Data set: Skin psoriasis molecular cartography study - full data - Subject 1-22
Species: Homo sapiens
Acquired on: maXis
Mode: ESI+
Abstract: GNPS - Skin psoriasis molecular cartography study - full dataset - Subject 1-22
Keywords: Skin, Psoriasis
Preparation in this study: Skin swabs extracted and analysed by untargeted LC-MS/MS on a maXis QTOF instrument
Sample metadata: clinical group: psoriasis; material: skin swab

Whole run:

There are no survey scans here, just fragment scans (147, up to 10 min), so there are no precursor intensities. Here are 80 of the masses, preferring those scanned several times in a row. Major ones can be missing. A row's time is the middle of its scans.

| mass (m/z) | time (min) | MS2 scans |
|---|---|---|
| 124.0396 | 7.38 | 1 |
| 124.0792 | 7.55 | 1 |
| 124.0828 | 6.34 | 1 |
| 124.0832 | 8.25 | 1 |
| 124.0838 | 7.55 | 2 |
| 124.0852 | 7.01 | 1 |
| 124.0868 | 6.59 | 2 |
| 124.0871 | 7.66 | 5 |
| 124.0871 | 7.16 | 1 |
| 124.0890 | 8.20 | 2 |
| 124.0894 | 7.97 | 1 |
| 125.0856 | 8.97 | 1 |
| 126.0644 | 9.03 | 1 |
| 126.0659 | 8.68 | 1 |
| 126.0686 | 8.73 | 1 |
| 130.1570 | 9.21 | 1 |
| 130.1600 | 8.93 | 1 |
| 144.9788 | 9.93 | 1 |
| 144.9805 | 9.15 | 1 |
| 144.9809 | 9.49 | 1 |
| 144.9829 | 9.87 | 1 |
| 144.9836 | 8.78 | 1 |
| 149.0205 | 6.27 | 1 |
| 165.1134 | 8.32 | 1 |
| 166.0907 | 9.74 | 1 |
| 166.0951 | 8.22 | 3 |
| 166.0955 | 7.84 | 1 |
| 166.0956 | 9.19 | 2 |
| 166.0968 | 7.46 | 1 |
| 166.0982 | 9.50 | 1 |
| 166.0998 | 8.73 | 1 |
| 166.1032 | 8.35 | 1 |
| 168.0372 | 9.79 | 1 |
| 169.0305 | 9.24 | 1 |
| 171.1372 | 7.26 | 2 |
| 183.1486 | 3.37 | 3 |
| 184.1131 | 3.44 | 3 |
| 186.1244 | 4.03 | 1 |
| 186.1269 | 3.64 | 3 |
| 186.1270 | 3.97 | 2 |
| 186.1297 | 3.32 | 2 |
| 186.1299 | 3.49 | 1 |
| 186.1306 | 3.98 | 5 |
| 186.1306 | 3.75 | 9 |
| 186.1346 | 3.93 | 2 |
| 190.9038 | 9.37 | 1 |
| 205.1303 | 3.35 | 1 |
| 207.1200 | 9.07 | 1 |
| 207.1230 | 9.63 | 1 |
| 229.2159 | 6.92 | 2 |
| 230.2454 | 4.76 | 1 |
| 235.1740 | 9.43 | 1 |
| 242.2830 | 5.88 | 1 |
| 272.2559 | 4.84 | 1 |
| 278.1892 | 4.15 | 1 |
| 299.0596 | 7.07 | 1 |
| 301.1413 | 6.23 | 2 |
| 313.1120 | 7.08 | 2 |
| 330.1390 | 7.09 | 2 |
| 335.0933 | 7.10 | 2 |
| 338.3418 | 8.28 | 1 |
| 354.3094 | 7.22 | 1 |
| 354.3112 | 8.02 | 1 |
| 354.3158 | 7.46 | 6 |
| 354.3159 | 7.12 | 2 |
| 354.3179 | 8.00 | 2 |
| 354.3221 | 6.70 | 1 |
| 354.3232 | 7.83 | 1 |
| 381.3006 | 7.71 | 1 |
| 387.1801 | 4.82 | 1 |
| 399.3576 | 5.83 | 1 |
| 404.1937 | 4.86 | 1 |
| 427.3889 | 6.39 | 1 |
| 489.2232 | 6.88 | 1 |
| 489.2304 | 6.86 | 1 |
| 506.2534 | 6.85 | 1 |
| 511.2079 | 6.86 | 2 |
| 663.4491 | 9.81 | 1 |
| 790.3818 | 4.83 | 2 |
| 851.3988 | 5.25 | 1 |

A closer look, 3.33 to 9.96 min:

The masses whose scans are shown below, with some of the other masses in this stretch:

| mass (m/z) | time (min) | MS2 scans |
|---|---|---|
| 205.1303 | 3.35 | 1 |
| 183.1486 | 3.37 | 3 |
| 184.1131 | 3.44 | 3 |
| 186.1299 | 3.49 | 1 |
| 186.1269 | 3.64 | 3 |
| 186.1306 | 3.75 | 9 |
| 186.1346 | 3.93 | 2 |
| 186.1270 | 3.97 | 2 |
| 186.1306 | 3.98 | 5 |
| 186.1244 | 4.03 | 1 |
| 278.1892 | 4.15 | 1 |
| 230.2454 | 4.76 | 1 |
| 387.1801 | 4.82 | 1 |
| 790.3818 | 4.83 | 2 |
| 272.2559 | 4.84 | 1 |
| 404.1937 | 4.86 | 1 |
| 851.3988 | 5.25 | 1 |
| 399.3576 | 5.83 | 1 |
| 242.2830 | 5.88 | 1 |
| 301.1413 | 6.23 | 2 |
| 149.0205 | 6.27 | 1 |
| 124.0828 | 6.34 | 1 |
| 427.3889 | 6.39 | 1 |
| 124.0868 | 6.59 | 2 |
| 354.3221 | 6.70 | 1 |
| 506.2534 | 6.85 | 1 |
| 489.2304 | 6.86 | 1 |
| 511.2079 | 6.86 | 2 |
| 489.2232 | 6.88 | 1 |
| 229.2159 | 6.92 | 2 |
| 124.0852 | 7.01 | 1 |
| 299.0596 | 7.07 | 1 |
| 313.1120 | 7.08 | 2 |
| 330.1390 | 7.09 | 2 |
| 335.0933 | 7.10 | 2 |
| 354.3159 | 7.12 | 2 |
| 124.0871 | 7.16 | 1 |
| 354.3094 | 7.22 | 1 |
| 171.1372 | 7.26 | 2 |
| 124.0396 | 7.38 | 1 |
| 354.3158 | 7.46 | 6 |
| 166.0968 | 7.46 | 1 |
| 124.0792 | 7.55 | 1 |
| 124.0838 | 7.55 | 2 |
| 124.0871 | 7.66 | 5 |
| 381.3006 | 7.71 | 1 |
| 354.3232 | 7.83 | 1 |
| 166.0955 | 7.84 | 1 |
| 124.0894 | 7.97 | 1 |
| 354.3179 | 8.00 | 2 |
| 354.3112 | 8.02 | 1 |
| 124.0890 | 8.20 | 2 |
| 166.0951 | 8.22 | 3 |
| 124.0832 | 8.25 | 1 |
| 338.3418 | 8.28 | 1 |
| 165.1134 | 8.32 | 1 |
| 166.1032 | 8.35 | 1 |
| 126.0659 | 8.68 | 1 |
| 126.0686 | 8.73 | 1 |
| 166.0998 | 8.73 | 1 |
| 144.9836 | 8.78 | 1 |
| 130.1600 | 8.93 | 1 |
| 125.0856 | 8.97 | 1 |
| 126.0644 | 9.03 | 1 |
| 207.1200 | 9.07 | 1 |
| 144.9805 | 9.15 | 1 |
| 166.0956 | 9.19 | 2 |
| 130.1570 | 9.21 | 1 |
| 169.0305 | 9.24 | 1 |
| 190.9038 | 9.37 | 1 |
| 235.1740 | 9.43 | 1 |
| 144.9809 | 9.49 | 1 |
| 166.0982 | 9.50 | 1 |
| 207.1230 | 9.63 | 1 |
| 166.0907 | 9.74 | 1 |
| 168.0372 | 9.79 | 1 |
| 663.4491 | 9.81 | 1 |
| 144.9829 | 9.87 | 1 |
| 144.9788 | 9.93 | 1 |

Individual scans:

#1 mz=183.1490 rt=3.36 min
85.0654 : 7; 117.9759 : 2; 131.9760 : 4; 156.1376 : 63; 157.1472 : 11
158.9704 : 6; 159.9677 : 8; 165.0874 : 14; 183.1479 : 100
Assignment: Composition C10H19N2O+; not identified further. This scan alone may not settle the call.
Peak formulas, by exact mass: 85.0654 C5H9O+ (loss of C5H10N2); 156.1376 C9H18NO+ (loss of HCN); 183.1479 C10H19N2O+ (precursor)

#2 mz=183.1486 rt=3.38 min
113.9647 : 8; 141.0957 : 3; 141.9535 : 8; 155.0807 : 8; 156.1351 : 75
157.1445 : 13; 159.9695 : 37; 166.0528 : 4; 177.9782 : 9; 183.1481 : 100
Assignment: Composition C10H19N2O+; not identified further. This scan alone may not settle the call. Much of the strong signal is not assigned to this ion.

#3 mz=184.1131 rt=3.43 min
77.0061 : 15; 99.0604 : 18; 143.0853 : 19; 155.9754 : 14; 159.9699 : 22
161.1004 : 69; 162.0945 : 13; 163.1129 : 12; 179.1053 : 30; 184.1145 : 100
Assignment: Fragments with one fitting formula: 143.0853 C11H11+. No confident formula. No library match.

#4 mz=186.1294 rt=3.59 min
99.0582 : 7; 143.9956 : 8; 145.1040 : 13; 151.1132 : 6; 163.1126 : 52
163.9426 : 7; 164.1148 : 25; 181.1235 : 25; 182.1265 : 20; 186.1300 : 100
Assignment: No confident formula. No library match.

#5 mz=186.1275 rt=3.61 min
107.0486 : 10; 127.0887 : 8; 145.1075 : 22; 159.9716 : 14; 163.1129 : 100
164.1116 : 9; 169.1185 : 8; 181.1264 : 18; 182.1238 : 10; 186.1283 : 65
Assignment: No confident formula. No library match.

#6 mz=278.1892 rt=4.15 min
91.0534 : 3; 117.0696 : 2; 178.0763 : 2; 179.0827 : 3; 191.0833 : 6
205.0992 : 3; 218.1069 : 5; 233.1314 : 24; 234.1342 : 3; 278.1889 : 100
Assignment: Composition C20H24N+; not identified further. This scan alone may not settle the call.
Peak formulas, by exact mass: 91.0534 C7H7+; 117.0696 C9H9+; 233.1314 C18H17+ (loss of C2H7N); 278.1889 C20H24N+ (precursor)

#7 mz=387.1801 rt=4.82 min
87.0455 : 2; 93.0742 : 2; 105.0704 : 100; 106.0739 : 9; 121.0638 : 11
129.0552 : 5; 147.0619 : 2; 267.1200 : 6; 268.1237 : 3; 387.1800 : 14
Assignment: C22H27O6+; most likely C22H26O6 as [M+H]+. No structure assigned. This scan alone may not settle the call.
Chance of each structure for C22H26O6 [M+H]+: Cc1ccc(C2OC3COC(c4ccc(C)cc4)OC3C(C(O)CO)O2)cc1 (0.42); Cc1ccccc1C1OC2COC(c3ccccc3C)OC2C(C(O)CO)O1 (0.06); Cc1ccc(C2OCC(C3OC(c4ccc(C)cc4)OC3C(O)CO)O2)cc1 (0.03); Cc1ccc(C2OCC(C(O)C(O)C3COC(c4ccc(C)cc4)O3)O2)cc1 (0.03); something else (0.46)
Peak formulas, by exact mass: 105.0704 C8H9+; 121.0638 C8H9O+; 129.0552 C6H9O3+; 387.1800 C22H27O6+ (precursor)

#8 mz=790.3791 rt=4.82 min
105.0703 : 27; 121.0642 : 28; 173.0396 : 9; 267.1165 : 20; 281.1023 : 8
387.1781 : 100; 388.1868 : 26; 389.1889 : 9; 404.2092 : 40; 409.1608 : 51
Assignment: Appears at about the same time as scan 7, and the two masses fit one molecule, C22H26O6, as [M+H]+ there and [2M+NH4]+ here. The ion is then C44H56NO12+.
Peak formulas, by exact mass: 105.0703 C8H9+; 121.0642 C8H9O+; 267.1165 C21H15+; 281.1023 C14H17O6+; 387.1781 C22H27O6+; 388.1868 C22H28O6+•; 409.1608 C31H21O+

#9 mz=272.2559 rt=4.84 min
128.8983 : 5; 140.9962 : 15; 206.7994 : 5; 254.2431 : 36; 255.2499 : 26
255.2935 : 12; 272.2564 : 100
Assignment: Composition C16H34NO2+; not identified further. This scan alone may not settle the call.

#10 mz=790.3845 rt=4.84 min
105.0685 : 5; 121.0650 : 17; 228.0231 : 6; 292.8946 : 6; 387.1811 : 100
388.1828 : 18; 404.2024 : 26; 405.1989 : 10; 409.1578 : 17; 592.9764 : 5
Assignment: Appears at about the same time as scan 7, and together they fit one molecule, C22H26O6, as [M+H]+ there and [2M+NH4]+ here. The ion is then C44H56NO12+.
Peak formulas, by exact mass: 105.0685 C8H9+; 121.0650 C8H9O+; 387.1811 C22H27O6+; 404.2024 C29H26NO+; 409.1578 C31H21O+

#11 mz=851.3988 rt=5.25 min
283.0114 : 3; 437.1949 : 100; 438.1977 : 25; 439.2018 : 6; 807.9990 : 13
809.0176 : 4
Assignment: Best ion formula, uncertain: C48H60NaO12+.

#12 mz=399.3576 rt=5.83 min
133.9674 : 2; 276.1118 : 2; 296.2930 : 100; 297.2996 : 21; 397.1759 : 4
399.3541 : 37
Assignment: Likely pendecamaine, CCCCCCCCCCCCCCCC(=O)NCCC[N+](C)(C)CC(=O)[O-] or a close isomer (C23H46N2O3, [M+H]+). Class: Carboxylic acids and derivatives.
Peak formulas, by exact mass: 296.2930 C19H38NO+; 399.3541 C23H47N2O3+ (precursor)

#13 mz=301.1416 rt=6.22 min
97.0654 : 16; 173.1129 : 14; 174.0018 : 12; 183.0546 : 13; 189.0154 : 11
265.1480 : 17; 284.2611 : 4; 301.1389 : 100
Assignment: Best ion formula, uncertain: C16H22NaO4+. This scan alone may not settle the call.

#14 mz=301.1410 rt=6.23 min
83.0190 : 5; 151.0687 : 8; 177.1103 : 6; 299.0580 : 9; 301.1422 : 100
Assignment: Best ion formula, uncertain: C16H22NaO4+.

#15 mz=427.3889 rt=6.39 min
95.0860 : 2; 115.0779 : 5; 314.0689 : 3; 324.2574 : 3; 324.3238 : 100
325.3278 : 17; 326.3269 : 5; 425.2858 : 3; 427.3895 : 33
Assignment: Tentatively carboxymethyl-dimethyl-[3-(octadecanoylamino)propyl]azanium, CCCCCCCCCCCCCCCCCC(=O)NCCC[N+](C)(C)CC(=O)[O-] or a related isomer (C25H50N2O3, [M+H]+). This scan alone may not settle the call.
Peak formulas, by exact mass: 324.3238 C21H42NO+; 427.3895 C25H51N2O3+ (precursor)

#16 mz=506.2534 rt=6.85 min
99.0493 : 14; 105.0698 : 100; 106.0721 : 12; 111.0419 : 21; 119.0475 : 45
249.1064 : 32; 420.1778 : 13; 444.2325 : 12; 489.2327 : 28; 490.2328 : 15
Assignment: Composition C30H36NO6+; not identified further. This scan alone may not settle the call.

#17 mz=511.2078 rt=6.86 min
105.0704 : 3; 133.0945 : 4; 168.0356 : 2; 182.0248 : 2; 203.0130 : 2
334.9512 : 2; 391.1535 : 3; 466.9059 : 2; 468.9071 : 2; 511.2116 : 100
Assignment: Best ion formula, uncertain: C30H32NaO6+. Another ion of the same compound would help confirm this.

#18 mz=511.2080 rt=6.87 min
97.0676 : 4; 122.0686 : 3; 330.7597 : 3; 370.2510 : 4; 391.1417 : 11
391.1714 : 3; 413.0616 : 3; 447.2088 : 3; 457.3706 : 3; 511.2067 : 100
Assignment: Composition C30H32NaO6+; not identified further. Another ion of the same compound would help confirm this.

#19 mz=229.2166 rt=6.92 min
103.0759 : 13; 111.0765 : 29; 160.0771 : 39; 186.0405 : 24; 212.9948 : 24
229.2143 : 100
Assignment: Best ion formula, uncertain: C14H29O2+.

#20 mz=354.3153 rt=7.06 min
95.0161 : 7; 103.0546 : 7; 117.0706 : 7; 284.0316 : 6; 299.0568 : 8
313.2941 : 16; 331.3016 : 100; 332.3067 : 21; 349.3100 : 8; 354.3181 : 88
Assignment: Fragments with one fitting formula: 117.0706 C9H9+, 103.0546 C8H7+. No confident formula. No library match.

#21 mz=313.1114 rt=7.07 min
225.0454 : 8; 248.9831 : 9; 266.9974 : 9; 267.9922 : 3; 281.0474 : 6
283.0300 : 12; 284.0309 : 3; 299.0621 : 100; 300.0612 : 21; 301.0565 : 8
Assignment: Likely siloxane background ion.

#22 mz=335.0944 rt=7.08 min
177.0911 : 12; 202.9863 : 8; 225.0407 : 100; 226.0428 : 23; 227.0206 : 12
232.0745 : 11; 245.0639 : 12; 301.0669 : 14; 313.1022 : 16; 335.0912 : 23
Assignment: Likely siloxane background ion.

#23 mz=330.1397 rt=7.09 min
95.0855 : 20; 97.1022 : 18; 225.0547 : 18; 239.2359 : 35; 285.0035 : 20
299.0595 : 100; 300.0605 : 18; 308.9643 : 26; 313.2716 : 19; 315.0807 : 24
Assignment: Fragments with one fitting formula: 97.1022 C7H13+, 95.0855 C7H11+. No confident formula. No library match.

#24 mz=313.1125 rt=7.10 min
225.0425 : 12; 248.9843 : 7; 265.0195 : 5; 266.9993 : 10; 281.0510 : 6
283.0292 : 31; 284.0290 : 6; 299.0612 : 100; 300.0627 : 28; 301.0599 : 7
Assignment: Likely siloxane background ion.

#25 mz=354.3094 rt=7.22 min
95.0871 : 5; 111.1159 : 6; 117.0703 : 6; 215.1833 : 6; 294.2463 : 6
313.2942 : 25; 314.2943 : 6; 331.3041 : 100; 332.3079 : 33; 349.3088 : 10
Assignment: Fragments with one fitting formula: 117.0703 C9H9+, 111.1159 C8H15+. No confident formula. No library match.

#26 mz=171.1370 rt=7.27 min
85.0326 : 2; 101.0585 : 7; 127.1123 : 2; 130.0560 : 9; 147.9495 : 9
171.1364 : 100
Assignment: Best ion formula, uncertain: C10H19O2+.

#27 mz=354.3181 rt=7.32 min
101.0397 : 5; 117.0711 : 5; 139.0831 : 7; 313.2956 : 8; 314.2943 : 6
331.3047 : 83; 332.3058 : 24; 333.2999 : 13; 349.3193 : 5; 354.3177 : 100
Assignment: Fragments with one fitting formula: 101.0397 C8H5+. No confident formula. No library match.

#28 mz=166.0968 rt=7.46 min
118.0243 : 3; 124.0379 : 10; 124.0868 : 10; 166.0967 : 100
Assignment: Best ion formula, uncertain: C8H12N3O+. This scan alone may not settle the call.

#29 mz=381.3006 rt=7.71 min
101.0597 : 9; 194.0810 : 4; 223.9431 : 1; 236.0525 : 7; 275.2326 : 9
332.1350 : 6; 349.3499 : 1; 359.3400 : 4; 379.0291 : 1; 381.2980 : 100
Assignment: Best ion formula, uncertain: C21H42NaO4+. Another ion of the same compound would help confirm this.

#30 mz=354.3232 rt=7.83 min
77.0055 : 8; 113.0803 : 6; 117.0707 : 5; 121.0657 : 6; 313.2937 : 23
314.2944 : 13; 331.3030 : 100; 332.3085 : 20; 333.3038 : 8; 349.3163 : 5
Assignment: Fragments with one fitting formula: 121.0657 C8H9O+, 117.0707 C9H9+. No confident formula. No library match.

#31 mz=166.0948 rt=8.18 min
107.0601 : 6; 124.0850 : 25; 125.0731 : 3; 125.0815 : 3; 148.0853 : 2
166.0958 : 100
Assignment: Best ion formula, uncertain: C6H13N3NaO+. This scan alone may not settle the call.
Peak formulas, by exact mass: 107.0601 C6H7N2+; 124.0850 C4H11N3Na+ (loss of C2H2O); 148.0853 C6H11N3Na+ (loss of H2O); 166.0958 C6H13N3NaO+ (precursor)

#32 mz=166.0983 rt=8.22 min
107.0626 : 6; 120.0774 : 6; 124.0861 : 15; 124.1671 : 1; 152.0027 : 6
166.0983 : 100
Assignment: Best ion formula, uncertain: C8H12N3O+. This scan alone may not settle the call.

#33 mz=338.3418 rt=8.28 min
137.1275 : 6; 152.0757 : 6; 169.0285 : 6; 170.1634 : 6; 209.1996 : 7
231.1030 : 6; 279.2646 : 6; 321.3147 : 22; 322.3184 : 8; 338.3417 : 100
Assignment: Best ion formula, uncertain: C22H44NO+.

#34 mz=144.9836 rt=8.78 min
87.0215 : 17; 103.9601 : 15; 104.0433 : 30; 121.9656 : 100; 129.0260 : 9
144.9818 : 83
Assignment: Best ion formula, uncertain: C5H2N2NaS+. Much of the strong signal is not assigned to this ion.

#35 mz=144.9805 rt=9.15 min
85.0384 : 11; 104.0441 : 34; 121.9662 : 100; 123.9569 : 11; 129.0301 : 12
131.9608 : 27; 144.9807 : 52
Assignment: Best ion formula, uncertain: C2H7ClO3P+. This scan alone may not settle the call. Much of the strong signal is not assigned to this ion.

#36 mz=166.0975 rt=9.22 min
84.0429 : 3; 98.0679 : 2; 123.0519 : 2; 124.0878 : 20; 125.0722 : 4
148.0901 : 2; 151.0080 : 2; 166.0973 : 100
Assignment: C8H12N3O+; most likely C8H11N3O as [M+H]+. No structure assigned. This scan alone may not settle the call.
Chance of each structure for C8H11N3O [M+H]+: CC(=O)Nc1cnc(C)nc1C (in silico) (0.06); N-(2,5-dimethylpyrimidin-4-yl)acetamide, CC(=O)Nc1nc(C)ncc1C (in silico) (0.05); N-(4,6-dimethylpyrimidin-2-yl)acetamide, CC(=O)Nc1nc(C)cc(C)n1 (0.05); 1-(4,6-dimethyl-1,3,5-triazin-2-yl)propan-2-one, CC(=O)Cc1nc(C)nc(C)n1 (0.05); something else (0.79)
Peak formulas, by exact mass: 124.0878 C6H10N3+ (loss of C2H2O); 166.0973 C8H12N3O+ (precursor)

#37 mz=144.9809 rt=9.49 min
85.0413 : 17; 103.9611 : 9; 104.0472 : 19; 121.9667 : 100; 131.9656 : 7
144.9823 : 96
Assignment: Best ion formula, uncertain: C2H7ClO3P+. This scan alone may not settle the call. Much of the strong signal is not assigned to this ion.

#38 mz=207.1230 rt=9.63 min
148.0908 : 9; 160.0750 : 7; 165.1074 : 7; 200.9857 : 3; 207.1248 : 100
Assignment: Best ion formula, uncertain: C10H15N4O+. This scan alone may not settle the call.

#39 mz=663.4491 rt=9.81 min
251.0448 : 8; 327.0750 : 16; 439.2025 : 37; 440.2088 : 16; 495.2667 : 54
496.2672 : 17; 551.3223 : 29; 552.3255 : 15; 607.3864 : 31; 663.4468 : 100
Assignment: Neutral losses: C4H8 to 607.3864. No confident formula. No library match.

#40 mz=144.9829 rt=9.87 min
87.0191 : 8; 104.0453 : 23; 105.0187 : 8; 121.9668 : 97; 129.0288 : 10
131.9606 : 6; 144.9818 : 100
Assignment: Best ion formula, uncertain: C5H2N2NaS+. This scan alone may not settle the call. Much of the strong signal is not assigned to this ion.

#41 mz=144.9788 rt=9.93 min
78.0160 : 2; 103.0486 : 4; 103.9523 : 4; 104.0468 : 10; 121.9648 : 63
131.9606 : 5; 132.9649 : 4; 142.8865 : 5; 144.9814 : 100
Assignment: Likely inorganic or metal-containing ion.

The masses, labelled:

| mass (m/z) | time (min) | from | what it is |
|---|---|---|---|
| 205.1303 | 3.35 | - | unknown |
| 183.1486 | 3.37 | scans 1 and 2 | probably C10H19N2O+ |
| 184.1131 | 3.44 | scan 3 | unknown |
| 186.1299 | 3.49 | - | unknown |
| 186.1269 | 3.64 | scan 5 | unknown |
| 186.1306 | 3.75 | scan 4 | unknown |
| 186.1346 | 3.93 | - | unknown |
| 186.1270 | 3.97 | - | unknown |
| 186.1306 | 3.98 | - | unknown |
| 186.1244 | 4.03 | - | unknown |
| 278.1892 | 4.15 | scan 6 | probably C20H24N+ |
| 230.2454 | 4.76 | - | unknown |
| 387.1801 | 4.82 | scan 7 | probably C22H26O6 [M+H]+ |
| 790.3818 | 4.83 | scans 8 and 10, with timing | probably [2M+NH4]+ of the molecule that gives 387.1801 (C22H26O6) |
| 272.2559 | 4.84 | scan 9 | probably C16H34NO2+ |
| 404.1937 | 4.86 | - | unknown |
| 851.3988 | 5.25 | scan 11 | tentatively C48H60NaO12+ |
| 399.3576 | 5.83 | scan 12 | likely pendecamaine or an isomer, C23H46N2O3 [M+H]+, usually a lab contaminant |
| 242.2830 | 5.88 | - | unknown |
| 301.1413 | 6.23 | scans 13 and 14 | tentatively C16H22NaO4+ |
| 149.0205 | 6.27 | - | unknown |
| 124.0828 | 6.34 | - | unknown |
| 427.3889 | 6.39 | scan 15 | tentatively carboxymethyl-dimethyl-[3-(octadecanoylamino)propyl]azanium or an isomer, C25H50N2O3 [M+H]+, usually a lab contaminant |
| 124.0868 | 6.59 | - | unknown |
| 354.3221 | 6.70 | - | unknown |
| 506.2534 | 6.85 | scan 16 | probably C30H36NO6+ |
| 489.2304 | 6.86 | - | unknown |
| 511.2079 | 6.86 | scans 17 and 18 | tentatively C30H32NaO6+ |
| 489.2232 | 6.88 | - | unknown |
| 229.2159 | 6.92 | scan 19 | tentatively C14H29O2+ |
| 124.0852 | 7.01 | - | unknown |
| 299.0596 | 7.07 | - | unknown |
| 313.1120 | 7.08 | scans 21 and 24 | probably a siloxane background ion |
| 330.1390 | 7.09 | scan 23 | unknown |
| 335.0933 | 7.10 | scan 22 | probably a siloxane background ion |
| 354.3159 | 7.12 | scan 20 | unknown |
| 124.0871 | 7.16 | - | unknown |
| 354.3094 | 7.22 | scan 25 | unknown |
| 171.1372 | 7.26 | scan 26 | tentatively C10H19O2+ |
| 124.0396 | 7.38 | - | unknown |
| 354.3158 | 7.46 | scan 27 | unknown |
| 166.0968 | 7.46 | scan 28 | tentatively C8H12N3O+ |
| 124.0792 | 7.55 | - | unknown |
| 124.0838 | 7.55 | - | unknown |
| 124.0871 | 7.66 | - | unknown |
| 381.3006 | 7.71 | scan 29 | tentatively C21H42NaO4+ |
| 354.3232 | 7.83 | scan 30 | unknown |
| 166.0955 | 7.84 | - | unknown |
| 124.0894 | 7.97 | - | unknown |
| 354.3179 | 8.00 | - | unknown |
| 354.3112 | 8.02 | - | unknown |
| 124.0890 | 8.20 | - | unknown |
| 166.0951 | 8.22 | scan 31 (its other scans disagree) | tentatively C6H13N3NaO+ |
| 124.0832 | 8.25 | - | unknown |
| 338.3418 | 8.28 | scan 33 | tentatively C22H44NO+ |
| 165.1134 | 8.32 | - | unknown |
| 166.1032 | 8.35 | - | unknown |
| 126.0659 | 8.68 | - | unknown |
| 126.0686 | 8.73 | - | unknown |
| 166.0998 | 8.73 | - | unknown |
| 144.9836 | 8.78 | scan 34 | tentatively C5H2N2NaS+ (the spectrum may be mixed) |
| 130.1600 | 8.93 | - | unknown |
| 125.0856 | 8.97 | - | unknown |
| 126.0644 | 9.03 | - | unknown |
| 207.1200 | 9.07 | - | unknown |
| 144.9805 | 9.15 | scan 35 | tentatively C2H7ClO3P+ (the spectrum may be mixed) |
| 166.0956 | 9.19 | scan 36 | probably C8H11N3O [M+H]+ |
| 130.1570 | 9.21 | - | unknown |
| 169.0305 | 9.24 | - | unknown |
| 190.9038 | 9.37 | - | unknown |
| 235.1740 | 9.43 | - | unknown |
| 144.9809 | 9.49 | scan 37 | tentatively C2H7ClO3P+ (the spectrum may be mixed) |
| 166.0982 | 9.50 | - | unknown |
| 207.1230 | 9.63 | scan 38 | tentatively C10H15N4O+ |
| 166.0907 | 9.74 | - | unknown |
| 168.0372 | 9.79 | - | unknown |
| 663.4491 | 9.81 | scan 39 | unknown |
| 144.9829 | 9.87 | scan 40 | tentatively C5H2N2NaS+ (the spectrum may be mixed) |
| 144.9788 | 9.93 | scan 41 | probably an inorganic or metal-containing ion |

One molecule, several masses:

- At 4.82 min, 2 masses probably come from one molecule, C22H26O6: 387.1801 [M+H]+ and 790.3818 [2M+NH4]+.